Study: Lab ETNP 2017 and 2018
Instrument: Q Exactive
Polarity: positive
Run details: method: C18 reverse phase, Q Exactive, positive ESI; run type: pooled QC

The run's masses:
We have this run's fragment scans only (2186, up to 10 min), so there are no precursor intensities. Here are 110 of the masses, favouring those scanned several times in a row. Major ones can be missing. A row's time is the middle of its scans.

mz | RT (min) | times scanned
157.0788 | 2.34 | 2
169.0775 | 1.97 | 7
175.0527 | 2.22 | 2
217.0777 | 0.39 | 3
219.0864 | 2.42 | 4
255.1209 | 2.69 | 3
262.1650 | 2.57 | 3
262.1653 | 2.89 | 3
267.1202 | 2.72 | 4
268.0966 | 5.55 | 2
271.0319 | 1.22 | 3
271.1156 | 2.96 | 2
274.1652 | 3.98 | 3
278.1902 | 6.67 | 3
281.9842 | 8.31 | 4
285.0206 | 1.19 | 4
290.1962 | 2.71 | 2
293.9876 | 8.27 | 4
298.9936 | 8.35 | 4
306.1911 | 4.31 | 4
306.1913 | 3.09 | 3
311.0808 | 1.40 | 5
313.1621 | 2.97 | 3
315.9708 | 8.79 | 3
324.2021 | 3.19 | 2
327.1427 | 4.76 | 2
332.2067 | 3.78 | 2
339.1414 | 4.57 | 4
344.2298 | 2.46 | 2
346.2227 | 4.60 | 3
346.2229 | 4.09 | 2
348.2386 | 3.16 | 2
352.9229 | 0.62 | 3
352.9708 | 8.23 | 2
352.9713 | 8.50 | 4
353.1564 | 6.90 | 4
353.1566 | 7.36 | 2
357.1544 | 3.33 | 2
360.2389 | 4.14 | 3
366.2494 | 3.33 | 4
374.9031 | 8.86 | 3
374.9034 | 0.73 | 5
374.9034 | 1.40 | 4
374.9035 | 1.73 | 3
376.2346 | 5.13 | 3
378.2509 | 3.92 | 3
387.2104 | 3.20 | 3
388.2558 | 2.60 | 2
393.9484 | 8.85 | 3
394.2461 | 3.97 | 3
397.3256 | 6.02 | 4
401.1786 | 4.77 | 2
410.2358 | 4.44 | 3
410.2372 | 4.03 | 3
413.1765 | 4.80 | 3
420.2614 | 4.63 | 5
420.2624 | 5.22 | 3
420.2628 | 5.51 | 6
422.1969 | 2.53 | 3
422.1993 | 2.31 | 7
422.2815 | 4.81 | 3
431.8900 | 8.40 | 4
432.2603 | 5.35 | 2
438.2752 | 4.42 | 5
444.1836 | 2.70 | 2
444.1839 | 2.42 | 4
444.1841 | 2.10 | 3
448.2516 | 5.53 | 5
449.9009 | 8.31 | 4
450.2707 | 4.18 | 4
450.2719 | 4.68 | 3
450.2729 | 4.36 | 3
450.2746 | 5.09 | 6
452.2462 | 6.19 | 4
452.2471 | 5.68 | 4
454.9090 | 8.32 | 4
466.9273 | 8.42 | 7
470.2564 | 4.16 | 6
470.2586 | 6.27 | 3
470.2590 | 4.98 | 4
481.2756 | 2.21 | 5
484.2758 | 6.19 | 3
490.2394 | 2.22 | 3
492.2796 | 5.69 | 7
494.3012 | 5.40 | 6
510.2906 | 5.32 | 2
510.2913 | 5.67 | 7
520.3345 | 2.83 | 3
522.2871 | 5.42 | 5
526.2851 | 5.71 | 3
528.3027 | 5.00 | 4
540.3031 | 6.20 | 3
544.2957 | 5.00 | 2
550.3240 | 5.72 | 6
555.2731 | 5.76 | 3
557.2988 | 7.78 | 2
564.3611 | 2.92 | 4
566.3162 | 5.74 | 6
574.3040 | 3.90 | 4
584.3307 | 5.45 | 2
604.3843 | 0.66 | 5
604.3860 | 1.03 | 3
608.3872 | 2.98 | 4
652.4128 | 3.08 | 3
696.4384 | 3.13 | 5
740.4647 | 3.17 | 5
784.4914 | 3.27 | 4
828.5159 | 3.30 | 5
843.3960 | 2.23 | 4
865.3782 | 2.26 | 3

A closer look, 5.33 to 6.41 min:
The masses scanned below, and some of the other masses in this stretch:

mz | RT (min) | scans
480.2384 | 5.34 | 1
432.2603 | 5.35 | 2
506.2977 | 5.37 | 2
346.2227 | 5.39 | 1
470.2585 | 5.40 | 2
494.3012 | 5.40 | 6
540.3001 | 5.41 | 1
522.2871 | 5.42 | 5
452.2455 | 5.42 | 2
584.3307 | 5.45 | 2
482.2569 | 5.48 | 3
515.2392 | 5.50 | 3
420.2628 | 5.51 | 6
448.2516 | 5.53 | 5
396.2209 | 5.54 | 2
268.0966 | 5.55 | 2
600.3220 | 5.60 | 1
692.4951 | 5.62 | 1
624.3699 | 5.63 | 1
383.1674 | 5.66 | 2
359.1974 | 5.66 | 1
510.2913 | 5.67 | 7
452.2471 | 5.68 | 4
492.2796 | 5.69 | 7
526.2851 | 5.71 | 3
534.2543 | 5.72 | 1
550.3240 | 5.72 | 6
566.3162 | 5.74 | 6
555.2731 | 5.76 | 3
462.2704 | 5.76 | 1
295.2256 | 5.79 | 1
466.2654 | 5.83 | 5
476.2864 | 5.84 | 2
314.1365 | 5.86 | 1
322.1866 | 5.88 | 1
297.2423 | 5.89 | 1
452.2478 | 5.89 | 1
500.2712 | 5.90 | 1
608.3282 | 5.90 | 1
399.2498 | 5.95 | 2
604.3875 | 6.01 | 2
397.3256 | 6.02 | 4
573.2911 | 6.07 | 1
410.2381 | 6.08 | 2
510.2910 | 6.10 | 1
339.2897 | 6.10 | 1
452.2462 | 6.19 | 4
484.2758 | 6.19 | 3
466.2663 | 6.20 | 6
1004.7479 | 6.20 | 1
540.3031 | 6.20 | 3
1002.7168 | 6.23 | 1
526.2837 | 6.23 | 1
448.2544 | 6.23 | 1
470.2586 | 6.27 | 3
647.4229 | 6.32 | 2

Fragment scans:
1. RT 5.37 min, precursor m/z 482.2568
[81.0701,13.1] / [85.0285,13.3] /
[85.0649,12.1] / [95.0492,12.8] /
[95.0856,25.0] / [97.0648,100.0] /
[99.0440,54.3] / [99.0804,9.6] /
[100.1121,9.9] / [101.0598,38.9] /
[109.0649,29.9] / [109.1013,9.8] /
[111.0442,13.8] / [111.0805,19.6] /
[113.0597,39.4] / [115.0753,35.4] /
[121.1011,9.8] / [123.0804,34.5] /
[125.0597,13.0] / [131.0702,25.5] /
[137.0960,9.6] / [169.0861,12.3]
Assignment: Ranked ion formulas (unconfirmed): C25H40NO6S+, score 0.85. Under C25H40NO6S+: peaks explained: 169.0861 C9H13O3+, 131.0702 C6H11O3+, 125.0597 C7H9O2+, 115.0753 C6H11O2+, 113.0597 C6H9O2+, 111.0805 C7H11O+, 111.0442 C6H7O2+, 109.1013 C8H13+, 109.0649 C7H9O+, 101.0598 C5H9O2+, 100.1121 C6H14N+, 99.0804 C6H11O+, 99.0440 C5H7O2+, 97.0648 C6H9O+, 95.0856 C7H11+, 95.0492 C6H7O+, 85.0649 C5H9O+, 85.0285 C4H5O2+, 81.0701 C6H9+. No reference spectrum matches.

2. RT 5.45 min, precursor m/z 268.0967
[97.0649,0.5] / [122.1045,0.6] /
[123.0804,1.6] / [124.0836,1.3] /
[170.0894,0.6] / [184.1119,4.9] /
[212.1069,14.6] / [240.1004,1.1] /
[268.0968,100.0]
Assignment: Ion formula C16H14NO3+; adduct and structure open. Class: Coumarins and derivatives.
Annotated peaks: m/z 268.0968 precursor; m/z 212.1069 C14H14NO+; m/z 184.1119 C13H14N+

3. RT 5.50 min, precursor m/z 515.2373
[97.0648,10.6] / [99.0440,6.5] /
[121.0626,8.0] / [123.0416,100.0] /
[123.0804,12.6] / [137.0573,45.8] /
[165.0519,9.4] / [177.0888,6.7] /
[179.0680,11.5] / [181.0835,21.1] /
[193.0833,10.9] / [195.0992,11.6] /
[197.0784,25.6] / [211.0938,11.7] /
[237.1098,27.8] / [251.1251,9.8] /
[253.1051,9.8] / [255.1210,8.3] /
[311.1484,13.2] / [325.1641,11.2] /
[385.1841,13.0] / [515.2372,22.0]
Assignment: By mass alone: 99.0440 C5H7O2+, 97.0648 C6H9O+. No formula scored well. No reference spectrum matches.

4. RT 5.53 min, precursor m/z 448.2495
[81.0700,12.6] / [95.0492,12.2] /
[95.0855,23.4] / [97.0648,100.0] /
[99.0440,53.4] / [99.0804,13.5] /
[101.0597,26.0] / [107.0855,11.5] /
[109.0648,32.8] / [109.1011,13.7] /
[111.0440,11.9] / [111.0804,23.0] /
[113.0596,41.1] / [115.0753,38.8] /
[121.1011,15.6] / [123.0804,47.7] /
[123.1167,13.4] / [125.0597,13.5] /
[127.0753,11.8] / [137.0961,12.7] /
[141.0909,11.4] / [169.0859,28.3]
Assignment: By mass alone: 141.0909 C8H13O2+, 127.0753 C7H11O2+, 125.0597 C7H9O2+, 123.1167 C9H15+, 115.0753 C6H11O2+, 113.0596 C6H9O2+, 111.0804 C7H11O+, 111.0440 C6H7O2+, 109.1011 C8H13+, 109.0648 C7H9O+, 107.0855 C8H11+, 101.0597 C5H9O2+, 99.0804 C6H11O+, 99.0440 C5H7O2+, 97.0648 C6H9O+, 95.0855 C7H11+, 95.0492 C6H7O+, 81.0700 C6H9+. Ranked ion formulas (unconfirmed): C28H34NO4+, score 0.25. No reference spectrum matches.

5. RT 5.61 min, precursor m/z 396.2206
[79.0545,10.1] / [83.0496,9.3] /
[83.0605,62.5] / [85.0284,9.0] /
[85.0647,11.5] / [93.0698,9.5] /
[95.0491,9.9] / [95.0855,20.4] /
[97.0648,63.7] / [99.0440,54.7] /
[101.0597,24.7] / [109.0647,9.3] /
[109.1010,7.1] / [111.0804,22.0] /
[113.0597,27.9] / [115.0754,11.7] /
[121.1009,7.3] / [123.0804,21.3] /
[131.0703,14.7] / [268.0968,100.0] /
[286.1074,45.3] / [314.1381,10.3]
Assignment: By mass alone: 131.0703 C6H11O3+, 115.0754 C6H11O2+, 113.0597 C6H9O2+, 111.0804 C7H11O+, 109.1010 C8H13+, 109.0647 C7H9O+, 101.0597 C5H9O2+, 99.0440 C5H7O2+, 97.0648 C6H9O+, 95.0855 C7H11+, 95.0491 C6H7O+, 93.0698 C7H9+, 85.0647 C5H9O+, 85.0284 C4H5O2+, 83.0605 C4H7N2+, 83.0496 C5H7O+, 79.0545 C6H7+. No formula scored well. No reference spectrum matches.

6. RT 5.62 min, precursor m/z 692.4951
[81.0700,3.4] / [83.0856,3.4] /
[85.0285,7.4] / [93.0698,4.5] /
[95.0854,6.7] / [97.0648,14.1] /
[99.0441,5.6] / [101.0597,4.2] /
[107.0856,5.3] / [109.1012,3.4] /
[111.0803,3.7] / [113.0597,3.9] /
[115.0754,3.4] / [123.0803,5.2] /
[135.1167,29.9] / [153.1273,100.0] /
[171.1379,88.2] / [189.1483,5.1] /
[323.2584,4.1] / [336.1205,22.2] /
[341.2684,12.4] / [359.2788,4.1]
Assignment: Ion C36H70NO11+, likely [M+NH4]+ of C36H66O11; structure open.
Annotated peaks: m/z 359.2788 C20H39O5+; m/z 341.2684 C20H37O4+; m/z 336.1205 C17H20O7+•; m/z 323.2584 C20H35O3+; m/z 189.1483 C10H21O3+; m/z 171.1379 C10H19O2+; m/z 153.1273 C10H17O+; m/z 135.1167 C10H15+; m/z 107.0856 C8H11+; m/z 101.0597 C5H9O2+; m/z 99.0441 C5H7O2+; m/z 97.0648 C6H9O+; m/z 95.0854 C7H11+; m/z 93.0698 C7H9+; m/z 85.0285 C4H5O2+
Possible structures for C36H66O11 [M+NH4]+ (probability): CCCCCCCC(CC(=O)O)OC(=O)CC(CCCCCCC)OC(=O)CC(CCCCCCC)OC1OC(C)C(O)C(O)C1O (in silico) 0.15; something else 0.85

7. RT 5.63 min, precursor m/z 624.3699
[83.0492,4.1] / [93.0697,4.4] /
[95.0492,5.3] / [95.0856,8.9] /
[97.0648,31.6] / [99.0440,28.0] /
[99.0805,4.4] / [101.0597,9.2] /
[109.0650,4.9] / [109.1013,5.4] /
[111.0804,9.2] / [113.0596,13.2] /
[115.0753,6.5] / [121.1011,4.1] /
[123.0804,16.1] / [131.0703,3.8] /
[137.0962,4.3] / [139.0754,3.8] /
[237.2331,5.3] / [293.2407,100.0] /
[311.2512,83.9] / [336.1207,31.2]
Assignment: By mass alone: 115.0753 C6H11O2+, 113.0596 C6H9O2+, 111.0804 C7H11O+, 109.1013 C8H13+, 101.0597 C5H9O2+, 99.0440 C5H7O2+, 97.0648 C6H9O+, 95.0856 C7H11+, 95.0492 C6H7O+. No formula scored well. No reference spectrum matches.

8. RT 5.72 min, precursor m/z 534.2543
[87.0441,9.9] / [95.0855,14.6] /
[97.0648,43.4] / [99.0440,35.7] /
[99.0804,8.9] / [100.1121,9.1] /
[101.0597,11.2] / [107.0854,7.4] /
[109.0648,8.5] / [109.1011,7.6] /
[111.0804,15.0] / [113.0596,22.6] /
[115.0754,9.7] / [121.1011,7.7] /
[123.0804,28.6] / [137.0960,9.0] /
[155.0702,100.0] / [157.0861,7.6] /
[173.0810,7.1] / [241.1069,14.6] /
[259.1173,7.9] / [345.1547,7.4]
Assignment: Ion formula C24H40NO12+; adduct and structure open.
Annotated peaks: m/z 345.1547 C16H25O8+; m/z 259.1173 C12H19O6+; m/z 241.1069 C12H17O5+; m/z 173.0810 C8H13O4+; m/z 157.0861 C8H13O3+; m/z 155.0702 C8H11O3+; m/z 115.0754 C6H11O2+; m/z 113.0596 C6H9O2+; m/z 111.0804 C7H11O+; m/z 109.1011 C8H13+; m/z 109.0648 C7H9O+; m/z 107.0854 C8H11+; m/z 101.0597 C5H9O2+; m/z 99.0804 C6H11O+; m/z 99.0440 C5H7O2+; m/z 97.0648 C6H9O+; m/z 95.0855 C7H11+; m/z 87.0441 C4H7O2+

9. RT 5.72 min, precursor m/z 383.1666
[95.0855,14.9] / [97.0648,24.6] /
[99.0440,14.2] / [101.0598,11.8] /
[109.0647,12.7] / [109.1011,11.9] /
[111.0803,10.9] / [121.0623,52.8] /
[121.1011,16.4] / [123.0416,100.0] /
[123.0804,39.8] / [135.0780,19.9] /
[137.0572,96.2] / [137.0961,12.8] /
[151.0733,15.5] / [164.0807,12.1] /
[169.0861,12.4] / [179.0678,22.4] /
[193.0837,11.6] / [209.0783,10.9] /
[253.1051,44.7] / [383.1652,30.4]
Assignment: Best ion formula, uncertain: C17H28NaO8+.
Annotated peaks: m/z 383.1652 precursor; m/z 253.1051 C11H18NaO5+; m/z 209.0783 C9H14NaO4+; m/z 193.0837 C9H14NaO3+; m/z 179.0678 C8H12NaO3+; m/z 169.0861 C9H13O3+; m/z 151.0733 C7H12NaO2+; m/z 137.0572 C6H10NaO2+; m/z 135.0780 C7H12NaO+; m/z 121.0623 C6H10NaO+; m/z 111.0803 C7H11O+; m/z 109.1011 C8H13+; m/z 109.0647 C7H9O+; m/z 101.0598 C5H9O2+; m/z 99.0440 C5H7O2+; m/z 97.0648 C6H9O+; m/z 95.0855 C7H11+

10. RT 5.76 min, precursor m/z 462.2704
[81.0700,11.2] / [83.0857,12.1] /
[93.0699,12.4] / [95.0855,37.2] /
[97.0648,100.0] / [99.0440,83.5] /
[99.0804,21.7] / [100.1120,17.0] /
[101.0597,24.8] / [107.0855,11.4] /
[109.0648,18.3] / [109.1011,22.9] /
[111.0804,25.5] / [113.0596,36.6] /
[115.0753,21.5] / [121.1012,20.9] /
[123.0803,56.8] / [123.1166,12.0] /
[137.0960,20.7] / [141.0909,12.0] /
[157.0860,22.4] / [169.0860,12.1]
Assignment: Ranked ion formulas (unconfirmed): C22H40NO9+, score 0.74; C23H44NO4S2+, score 0.12. Under C22H40NO9+: fragments: 169.0860 C9H13O3+, 157.0860 C8H13O3+, 141.0909 C8H13O2+, 123.1166 C9H15+, 115.0753 C6H11O2+, 113.0596 C6H9O2+, 111.0804 C7H11O+, 109.1011 C8H13+, 109.0648 C7H9O+, 107.0855 C8H11+, 101.0597 C5H9O2+, 99.0804 C6H11O+, 99.0440 C5H7O2+, 97.0648 C6H9O+, 95.0855 C7H11+, 93.0699 C7H9+, 83.0857 C6H11+, 81.0700 C6H9+. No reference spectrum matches.

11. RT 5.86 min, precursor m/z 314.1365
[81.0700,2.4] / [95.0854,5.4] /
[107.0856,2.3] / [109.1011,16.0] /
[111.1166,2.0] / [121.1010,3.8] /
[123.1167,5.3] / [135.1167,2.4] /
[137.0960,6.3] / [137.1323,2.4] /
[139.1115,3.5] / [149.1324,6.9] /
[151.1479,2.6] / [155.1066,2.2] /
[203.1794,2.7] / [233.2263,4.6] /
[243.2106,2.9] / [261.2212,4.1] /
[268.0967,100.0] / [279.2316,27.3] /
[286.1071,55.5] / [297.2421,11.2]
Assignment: By mass alone: 149.1324 C11H17+, 123.1167 C9H15+, 109.1011 C8H13+, 95.0854 C7H11+. No formula scored well. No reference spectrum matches.

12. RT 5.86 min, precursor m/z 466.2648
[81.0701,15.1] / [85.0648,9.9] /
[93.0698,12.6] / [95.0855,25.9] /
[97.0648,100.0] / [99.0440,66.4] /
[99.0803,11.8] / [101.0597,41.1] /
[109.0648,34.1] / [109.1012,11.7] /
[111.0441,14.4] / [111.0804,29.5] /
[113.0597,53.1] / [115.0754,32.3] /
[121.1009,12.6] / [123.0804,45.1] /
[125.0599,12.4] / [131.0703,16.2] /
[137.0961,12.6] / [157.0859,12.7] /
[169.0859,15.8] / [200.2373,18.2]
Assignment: Ion C21H40NO10+, likely [M+NH4]+ of C21H36O10; structure open.
Annotated peaks: m/z 200.2373 C13H30N+; m/z 169.0859 C9H13O3+; m/z 157.0859 C8H13O3+; m/z 131.0703 C6H11O3+; m/z 125.0599 C7H9O2+; m/z 115.0754 C6H11O2+; m/z 113.0597 C6H9O2+; m/z 111.0804 C7H11O+; m/z 111.0441 C6H7O2+; m/z 109.1012 C8H13+; m/z 109.0648 C7H9O+; m/z 101.0597 C5H9O2+; m/z 99.0803 C6H11O+; m/z 99.0440 C5H7O2+; m/z 97.0648 C6H9O+; m/z 95.0855 C7H11+; m/z 93.0698 C7H9+; m/z 85.0648 C5H9O+; m/z 81.0701 C6H9+

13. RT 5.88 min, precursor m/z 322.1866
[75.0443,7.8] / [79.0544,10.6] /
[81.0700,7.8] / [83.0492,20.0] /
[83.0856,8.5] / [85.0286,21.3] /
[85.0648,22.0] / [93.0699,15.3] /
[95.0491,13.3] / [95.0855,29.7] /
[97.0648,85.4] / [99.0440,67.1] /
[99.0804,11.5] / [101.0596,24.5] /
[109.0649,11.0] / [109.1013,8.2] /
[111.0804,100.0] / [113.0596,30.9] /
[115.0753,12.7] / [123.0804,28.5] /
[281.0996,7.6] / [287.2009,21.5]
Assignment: Ion C14H28NO7+, likely [M+NH4]+ of C14H24O7; structure open.
Annotated peaks: m/z 115.0753 C6H11O2+; m/z 113.0596 C6H9O2+; m/z 111.0804 C7H11O+; m/z 109.1013 C8H13+; m/z 109.0649 C7H9O+; m/z 101.0596 C5H9O2+; m/z 99.0804 C6H11O+; m/z 99.0440 C5H7O2+; m/z 97.0648 C6H9O+; m/z 95.0855 C7H11+; m/z 95.0491 C6H7O+; m/z 93.0699 C7H9+; m/z 85.0648 C5H9O+; m/z 85.0286 C4H5O2+; m/z 83.0856 C6H11+; m/z 83.0492 C5H7O+; m/z 81.0700 C6H9+; m/z 79.0544 C6H7+; m/z 75.0443 C3H7O2+

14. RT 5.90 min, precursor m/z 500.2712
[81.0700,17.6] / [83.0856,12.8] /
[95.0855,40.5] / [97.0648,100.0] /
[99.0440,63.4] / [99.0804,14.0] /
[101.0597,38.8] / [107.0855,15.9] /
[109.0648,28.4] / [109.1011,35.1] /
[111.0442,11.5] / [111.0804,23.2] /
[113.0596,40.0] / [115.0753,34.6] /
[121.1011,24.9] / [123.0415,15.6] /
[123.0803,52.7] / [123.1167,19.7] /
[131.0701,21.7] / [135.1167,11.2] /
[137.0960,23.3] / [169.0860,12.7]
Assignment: By mass alone: 135.1167 C10H15+, 131.0701 C6H11O3+, 123.1167 C9H15+, 115.0753 C6H11O2+, 113.0596 C6H9O2+, 111.0804 C7H11O+, 111.0442 C6H7O2+, 109.1011 C8H13+, 109.0648 C7H9O+, 107.0855 C8H11+, 101.0597 C5H9O2+, 99.0804 C6H11O+, 99.0440 C5H7O2+, 97.0648 C6H9O+, 95.0855 C7H11+, 83.0856 C6H11+, 81.0700 C6H9+. Ranked ion formulas (unconfirmed): C21H42NO12+, score 0.42. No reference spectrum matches.

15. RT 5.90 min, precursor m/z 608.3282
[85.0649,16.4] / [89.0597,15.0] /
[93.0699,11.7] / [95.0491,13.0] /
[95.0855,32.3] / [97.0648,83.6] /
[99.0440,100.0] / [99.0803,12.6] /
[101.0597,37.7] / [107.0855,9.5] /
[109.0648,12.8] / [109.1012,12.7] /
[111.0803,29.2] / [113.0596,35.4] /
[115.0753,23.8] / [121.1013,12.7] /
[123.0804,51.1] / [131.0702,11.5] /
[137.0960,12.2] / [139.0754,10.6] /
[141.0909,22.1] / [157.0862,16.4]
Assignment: Best ion formula, uncertain: C28H50NO13+.
Annotated peaks: m/z 157.0862 C8H13O3+; m/z 141.0909 C8H13O2+; m/z 139.0754 C8H11O2+; m/z 131.0702 C6H11O3+; m/z 115.0753 C6H11O2+; m/z 113.0596 C6H9O2+; m/z 111.0803 C7H11O+; m/z 109.1012 C8H13+; m/z 109.0648 C7H9O+; m/z 107.0855 C8H11+; m/z 101.0597 C5H9O2+; m/z 99.0803 C6H11O+; m/z 99.0440 C5H7O2+; m/z 97.0648 C6H9O+; m/z 95.0855 C7H11+; m/z 95.0491 C6H7O+; m/z 93.0699 C7H9+; m/z 89.0597 C4H9O2+; m/z 85.0649 C5H9O+

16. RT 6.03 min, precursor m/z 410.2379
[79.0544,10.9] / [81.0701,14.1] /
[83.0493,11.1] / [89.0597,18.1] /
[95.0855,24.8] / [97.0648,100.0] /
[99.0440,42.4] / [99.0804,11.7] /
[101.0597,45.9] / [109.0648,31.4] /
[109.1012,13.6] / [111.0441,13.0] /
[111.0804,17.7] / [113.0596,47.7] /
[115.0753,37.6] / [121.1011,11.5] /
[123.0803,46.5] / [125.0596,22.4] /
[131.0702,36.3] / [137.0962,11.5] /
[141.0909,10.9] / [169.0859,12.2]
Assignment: Ion C18H36NO9+, likely [M+NH4]+ of C18H32O9; structure open.
Annotated peaks: m/z 169.0859 C9H13O3+; m/z 141.0909 C8H13O2+; m/z 131.0702 C6H11O3+; m/z 125.0596 C7H9O2+; m/z 115.0753 C6H11O2+; m/z 113.0596 C6H9O2+; m/z 111.0804 C7H11O+; m/z 111.0441 C6H7O2+; m/z 109.1012 C8H13+; m/z 109.0648 C7H9O+; m/z 101.0597 C5H9O2+; m/z 99.0804 C6H11O+; m/z 99.0440 C5H7O2+; m/z 97.0648 C6H9O+; m/z 95.0855 C7H11+; m/z 89.0597 C4H9O2+; m/z 83.0493 C5H7O+; m/z 81.0701 C6H9+; m/z 79.0544 C6H7+

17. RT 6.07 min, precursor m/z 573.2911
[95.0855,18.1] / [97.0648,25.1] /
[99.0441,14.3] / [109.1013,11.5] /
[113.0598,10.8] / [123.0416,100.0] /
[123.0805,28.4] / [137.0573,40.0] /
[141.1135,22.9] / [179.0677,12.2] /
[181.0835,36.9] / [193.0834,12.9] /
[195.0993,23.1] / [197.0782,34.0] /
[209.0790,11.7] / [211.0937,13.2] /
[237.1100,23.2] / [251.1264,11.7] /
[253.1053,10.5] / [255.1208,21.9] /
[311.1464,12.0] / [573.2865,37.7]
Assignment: By mass alone: 141.1135 C6H13N4+, 113.0598 C6H9O2+, 109.1013 C8H13+, 99.0441 C5H7O2+, 97.0648 C6H9O+, 95.0855 C7H11+. No formula scored well. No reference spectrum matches.

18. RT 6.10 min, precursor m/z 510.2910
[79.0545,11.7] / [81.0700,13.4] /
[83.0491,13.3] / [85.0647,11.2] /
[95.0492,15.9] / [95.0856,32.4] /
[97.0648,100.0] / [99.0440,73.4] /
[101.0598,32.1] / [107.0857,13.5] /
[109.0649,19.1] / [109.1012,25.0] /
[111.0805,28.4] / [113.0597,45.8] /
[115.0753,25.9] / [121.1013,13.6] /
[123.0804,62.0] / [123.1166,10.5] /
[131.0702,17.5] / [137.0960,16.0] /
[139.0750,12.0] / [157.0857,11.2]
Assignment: Ranked ion formulas (unconfirmed): C23H44NO11+, score 0.84. Under C23H44NO11+: peaks explained: 157.0857 C8H13O3+, 139.0750 C8H11O2+, 131.0702 C6H11O3+, 123.1166 C9H15+, 115.0753 C6H11O2+, 113.0597 C6H9O2+, 111.0805 C7H11O+, 109.1012 C8H13+, 109.0649 C7H9O+, 107.0857 C8H11+, 101.0598 C5H9O2+, 99.0440 C5H7O2+, 97.0648 C6H9O+, 95.0856 C7H11+, 95.0492 C6H7O+, 85.0647 C5H9O+, 83.0491 C5H7O+, 81.0700 C6H9+, 79.0545 C6H7+. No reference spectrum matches.

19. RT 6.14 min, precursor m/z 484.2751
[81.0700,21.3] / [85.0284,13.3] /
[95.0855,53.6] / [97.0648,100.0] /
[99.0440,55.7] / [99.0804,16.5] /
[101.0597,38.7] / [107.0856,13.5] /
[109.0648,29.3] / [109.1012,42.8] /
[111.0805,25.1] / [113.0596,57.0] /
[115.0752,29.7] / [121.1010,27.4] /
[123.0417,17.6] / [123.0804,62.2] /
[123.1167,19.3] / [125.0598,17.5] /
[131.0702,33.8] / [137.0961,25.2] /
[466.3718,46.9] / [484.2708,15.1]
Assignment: Best ion formula, uncertain: C21H42NO11+.
Annotated peaks: m/z 484.2708 precursor; m/z 131.0702 C6H11O3+; m/z 125.0598 C7H9O2+; m/z 123.1167 C9H15+; m/z 115.0752 C6H11O2+; m/z 113.0596 C6H9O2+; m/z 111.0805 C7H11O+; m/z 109.1012 C8H13+; m/z 109.0648 C7H9O+; m/z 107.0856 C8H11+; m/z 101.0597 C5H9O2+; m/z 99.0804 C6H11O+; m/z 99.0440 C5H7O2+; m/z 97.0648 C6H9O+; m/z 95.0855 C7H11+; m/z 85.0284 C4H5O2+; m/z 81.0700 C6H9+

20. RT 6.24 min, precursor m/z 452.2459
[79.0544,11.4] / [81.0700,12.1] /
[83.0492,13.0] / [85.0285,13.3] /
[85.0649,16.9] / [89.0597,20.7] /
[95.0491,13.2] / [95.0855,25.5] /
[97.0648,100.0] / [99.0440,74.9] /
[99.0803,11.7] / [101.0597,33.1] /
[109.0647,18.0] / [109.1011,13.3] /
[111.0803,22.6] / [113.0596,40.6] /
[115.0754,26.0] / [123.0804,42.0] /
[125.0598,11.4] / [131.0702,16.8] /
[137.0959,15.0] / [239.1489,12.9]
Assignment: By mass alone: 131.0702 C6H11O3+, 125.0598 C7H9O2+, 115.0754 C6H11O2+, 113.0596 C6H9O2+, 111.0803 C7H11O+, 109.1011 C8H13+, 109.0647 C7H9O+, 101.0597 C5H9O2+, 99.0803 C6H11O+, 99.0440 C5H7O2+, 97.0648 C6H9O+, 95.0855 C7H11+, 95.0491 C6H7O+, 89.0597 C4H9O2+, 85.0649 C5H9O+, 85.0285 C4H5O2+, 83.0492 C5H7O+, 81.0700 C6H9+, 79.0544 C6H7+. Commonly read as 89.0597 (polyethylene glycol unit), though other structures fit. Ranked ion formulas (unconfirmed): C24H38NO5S+, score 0.48. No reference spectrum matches.

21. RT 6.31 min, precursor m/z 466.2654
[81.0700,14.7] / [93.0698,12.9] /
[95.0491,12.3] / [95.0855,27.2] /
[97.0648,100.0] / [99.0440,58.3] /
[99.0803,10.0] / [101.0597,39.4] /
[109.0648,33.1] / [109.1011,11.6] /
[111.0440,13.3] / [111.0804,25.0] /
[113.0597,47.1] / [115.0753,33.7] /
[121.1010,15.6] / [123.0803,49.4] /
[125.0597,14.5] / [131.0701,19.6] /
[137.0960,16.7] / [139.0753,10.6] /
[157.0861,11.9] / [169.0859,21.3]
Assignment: Ion C21H40NO10+, likely [M+NH4]+ of C21H36O10; structure open.
Annotated peaks: m/z 169.0859 C9H13O3+; m/z 157.0861 C8H13O3+; m/z 139.0753 C8H11O2+; m/z 131.0701 C6H11O3+; m/z 125.0597 C7H9O2+; m/z 115.0753 C6H11O2+; m/z 113.0597 C6H9O2+; m/z 111.0804 C7H11O+; m/z 111.0440 C6H7O2+; m/z 109.1011 C8H13+; m/z 109.0648 C7H9O+; m/z 101.0597 C5H9O2+; m/z 99.0803 C6H11O+; m/z 99.0440 C5H7O2+; m/z 97.0648 C6H9O+; m/z 95.0855 C7H11+; m/z 95.0491 C6H7O+; m/z 93.0698 C7H9+; m/z 81.0700 C6H9+

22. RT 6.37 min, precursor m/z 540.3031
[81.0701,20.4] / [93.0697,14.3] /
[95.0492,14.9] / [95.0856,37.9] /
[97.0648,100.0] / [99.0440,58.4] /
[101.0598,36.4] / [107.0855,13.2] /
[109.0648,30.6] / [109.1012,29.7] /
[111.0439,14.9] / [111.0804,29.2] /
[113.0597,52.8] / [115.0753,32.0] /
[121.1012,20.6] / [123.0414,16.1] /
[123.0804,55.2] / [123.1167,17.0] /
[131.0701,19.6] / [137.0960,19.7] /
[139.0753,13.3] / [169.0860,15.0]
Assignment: Best ion formula, uncertain: C24H46NO12+. A better scan would help confirm this.
Annotated peaks: m/z 169.0860 C9H13O3+; m/z 139.0753 C8H11O2+; m/z 131.0701 C6H11O3+; m/z 123.1167 C9H15+; m/z 115.0753 C6H11O2+; m/z 113.0597 C6H9O2+; m/z 111.0804 C7H11O+; m/z 111.0439 C6H7O2+; m/z 109.1012 C8H13+; m/z 109.0648 C7H9O+; m/z 107.0855 C8H11+; m/z 101.0598 C5H9O2+; m/z 99.0440 C5H7O2+; m/z 97.0648 C6H9O+; m/z 95.0856 C7H11+; m/z 95.0492 C6H7O+; m/z 93.0697 C7H9+; m/z 81.0701 C6H9+

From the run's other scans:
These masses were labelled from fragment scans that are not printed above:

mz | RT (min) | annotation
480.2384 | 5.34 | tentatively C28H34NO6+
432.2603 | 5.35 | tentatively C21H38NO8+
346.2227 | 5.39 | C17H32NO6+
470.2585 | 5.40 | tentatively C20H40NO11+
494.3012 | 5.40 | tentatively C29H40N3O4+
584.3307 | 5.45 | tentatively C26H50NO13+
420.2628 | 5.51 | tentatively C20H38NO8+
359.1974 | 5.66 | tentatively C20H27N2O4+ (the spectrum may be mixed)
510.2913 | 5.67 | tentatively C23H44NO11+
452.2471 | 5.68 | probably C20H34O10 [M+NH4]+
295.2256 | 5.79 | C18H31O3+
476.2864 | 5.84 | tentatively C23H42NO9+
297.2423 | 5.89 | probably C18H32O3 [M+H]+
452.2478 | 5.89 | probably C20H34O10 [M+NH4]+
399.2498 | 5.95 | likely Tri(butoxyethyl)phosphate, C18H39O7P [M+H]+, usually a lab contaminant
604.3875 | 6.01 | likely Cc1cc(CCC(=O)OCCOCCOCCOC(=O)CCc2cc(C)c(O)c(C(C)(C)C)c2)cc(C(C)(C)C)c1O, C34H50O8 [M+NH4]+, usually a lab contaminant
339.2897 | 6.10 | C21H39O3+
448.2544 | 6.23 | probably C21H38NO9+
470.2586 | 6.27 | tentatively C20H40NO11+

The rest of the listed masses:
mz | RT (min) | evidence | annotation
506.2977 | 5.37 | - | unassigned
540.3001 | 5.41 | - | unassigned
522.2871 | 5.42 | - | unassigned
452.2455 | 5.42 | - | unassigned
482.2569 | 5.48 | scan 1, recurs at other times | unassigned (perhaps background, or a peak's tail)
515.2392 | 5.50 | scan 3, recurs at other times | unassigned (perhaps background, or a peak's tail)
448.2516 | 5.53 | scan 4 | unassigned
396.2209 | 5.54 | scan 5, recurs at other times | unassigned (perhaps background, or a peak's tail)
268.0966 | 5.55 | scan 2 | C16H14NO3+
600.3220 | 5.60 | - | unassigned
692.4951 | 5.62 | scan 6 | probably C36H66O11 [M+NH4]+
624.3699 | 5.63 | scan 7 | unassigned
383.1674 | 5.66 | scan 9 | tentatively C17H28NaO8+
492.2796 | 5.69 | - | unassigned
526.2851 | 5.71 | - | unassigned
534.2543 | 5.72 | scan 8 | C24H40NO12+
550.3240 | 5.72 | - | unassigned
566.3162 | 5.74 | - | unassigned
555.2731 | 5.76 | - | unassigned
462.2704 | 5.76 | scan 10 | unassigned
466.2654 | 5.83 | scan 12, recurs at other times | probably C21H36O10 [M+NH4]+ (perhaps background, or a peak's tail)
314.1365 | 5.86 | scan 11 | unassigned
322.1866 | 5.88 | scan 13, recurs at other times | probably C14H24O7 [M+NH4]+ (perhaps background, or a peak's tail)
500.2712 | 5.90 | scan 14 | unassigned
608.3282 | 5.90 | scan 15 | tentatively C28H50NO13+
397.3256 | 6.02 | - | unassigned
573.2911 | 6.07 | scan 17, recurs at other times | unassigned (perhaps background, or a peak's tail)
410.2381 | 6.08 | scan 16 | probably C18H32O9 [M+NH4]+
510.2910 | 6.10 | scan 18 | unassigned
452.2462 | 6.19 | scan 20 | unassigned
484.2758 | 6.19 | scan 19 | tentatively C21H42NO11+
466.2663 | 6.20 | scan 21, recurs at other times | probably C21H36O10 [M+NH4]+ (perhaps background, or a peak's tail)
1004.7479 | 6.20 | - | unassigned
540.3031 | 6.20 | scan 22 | tentatively C24H46NO12+
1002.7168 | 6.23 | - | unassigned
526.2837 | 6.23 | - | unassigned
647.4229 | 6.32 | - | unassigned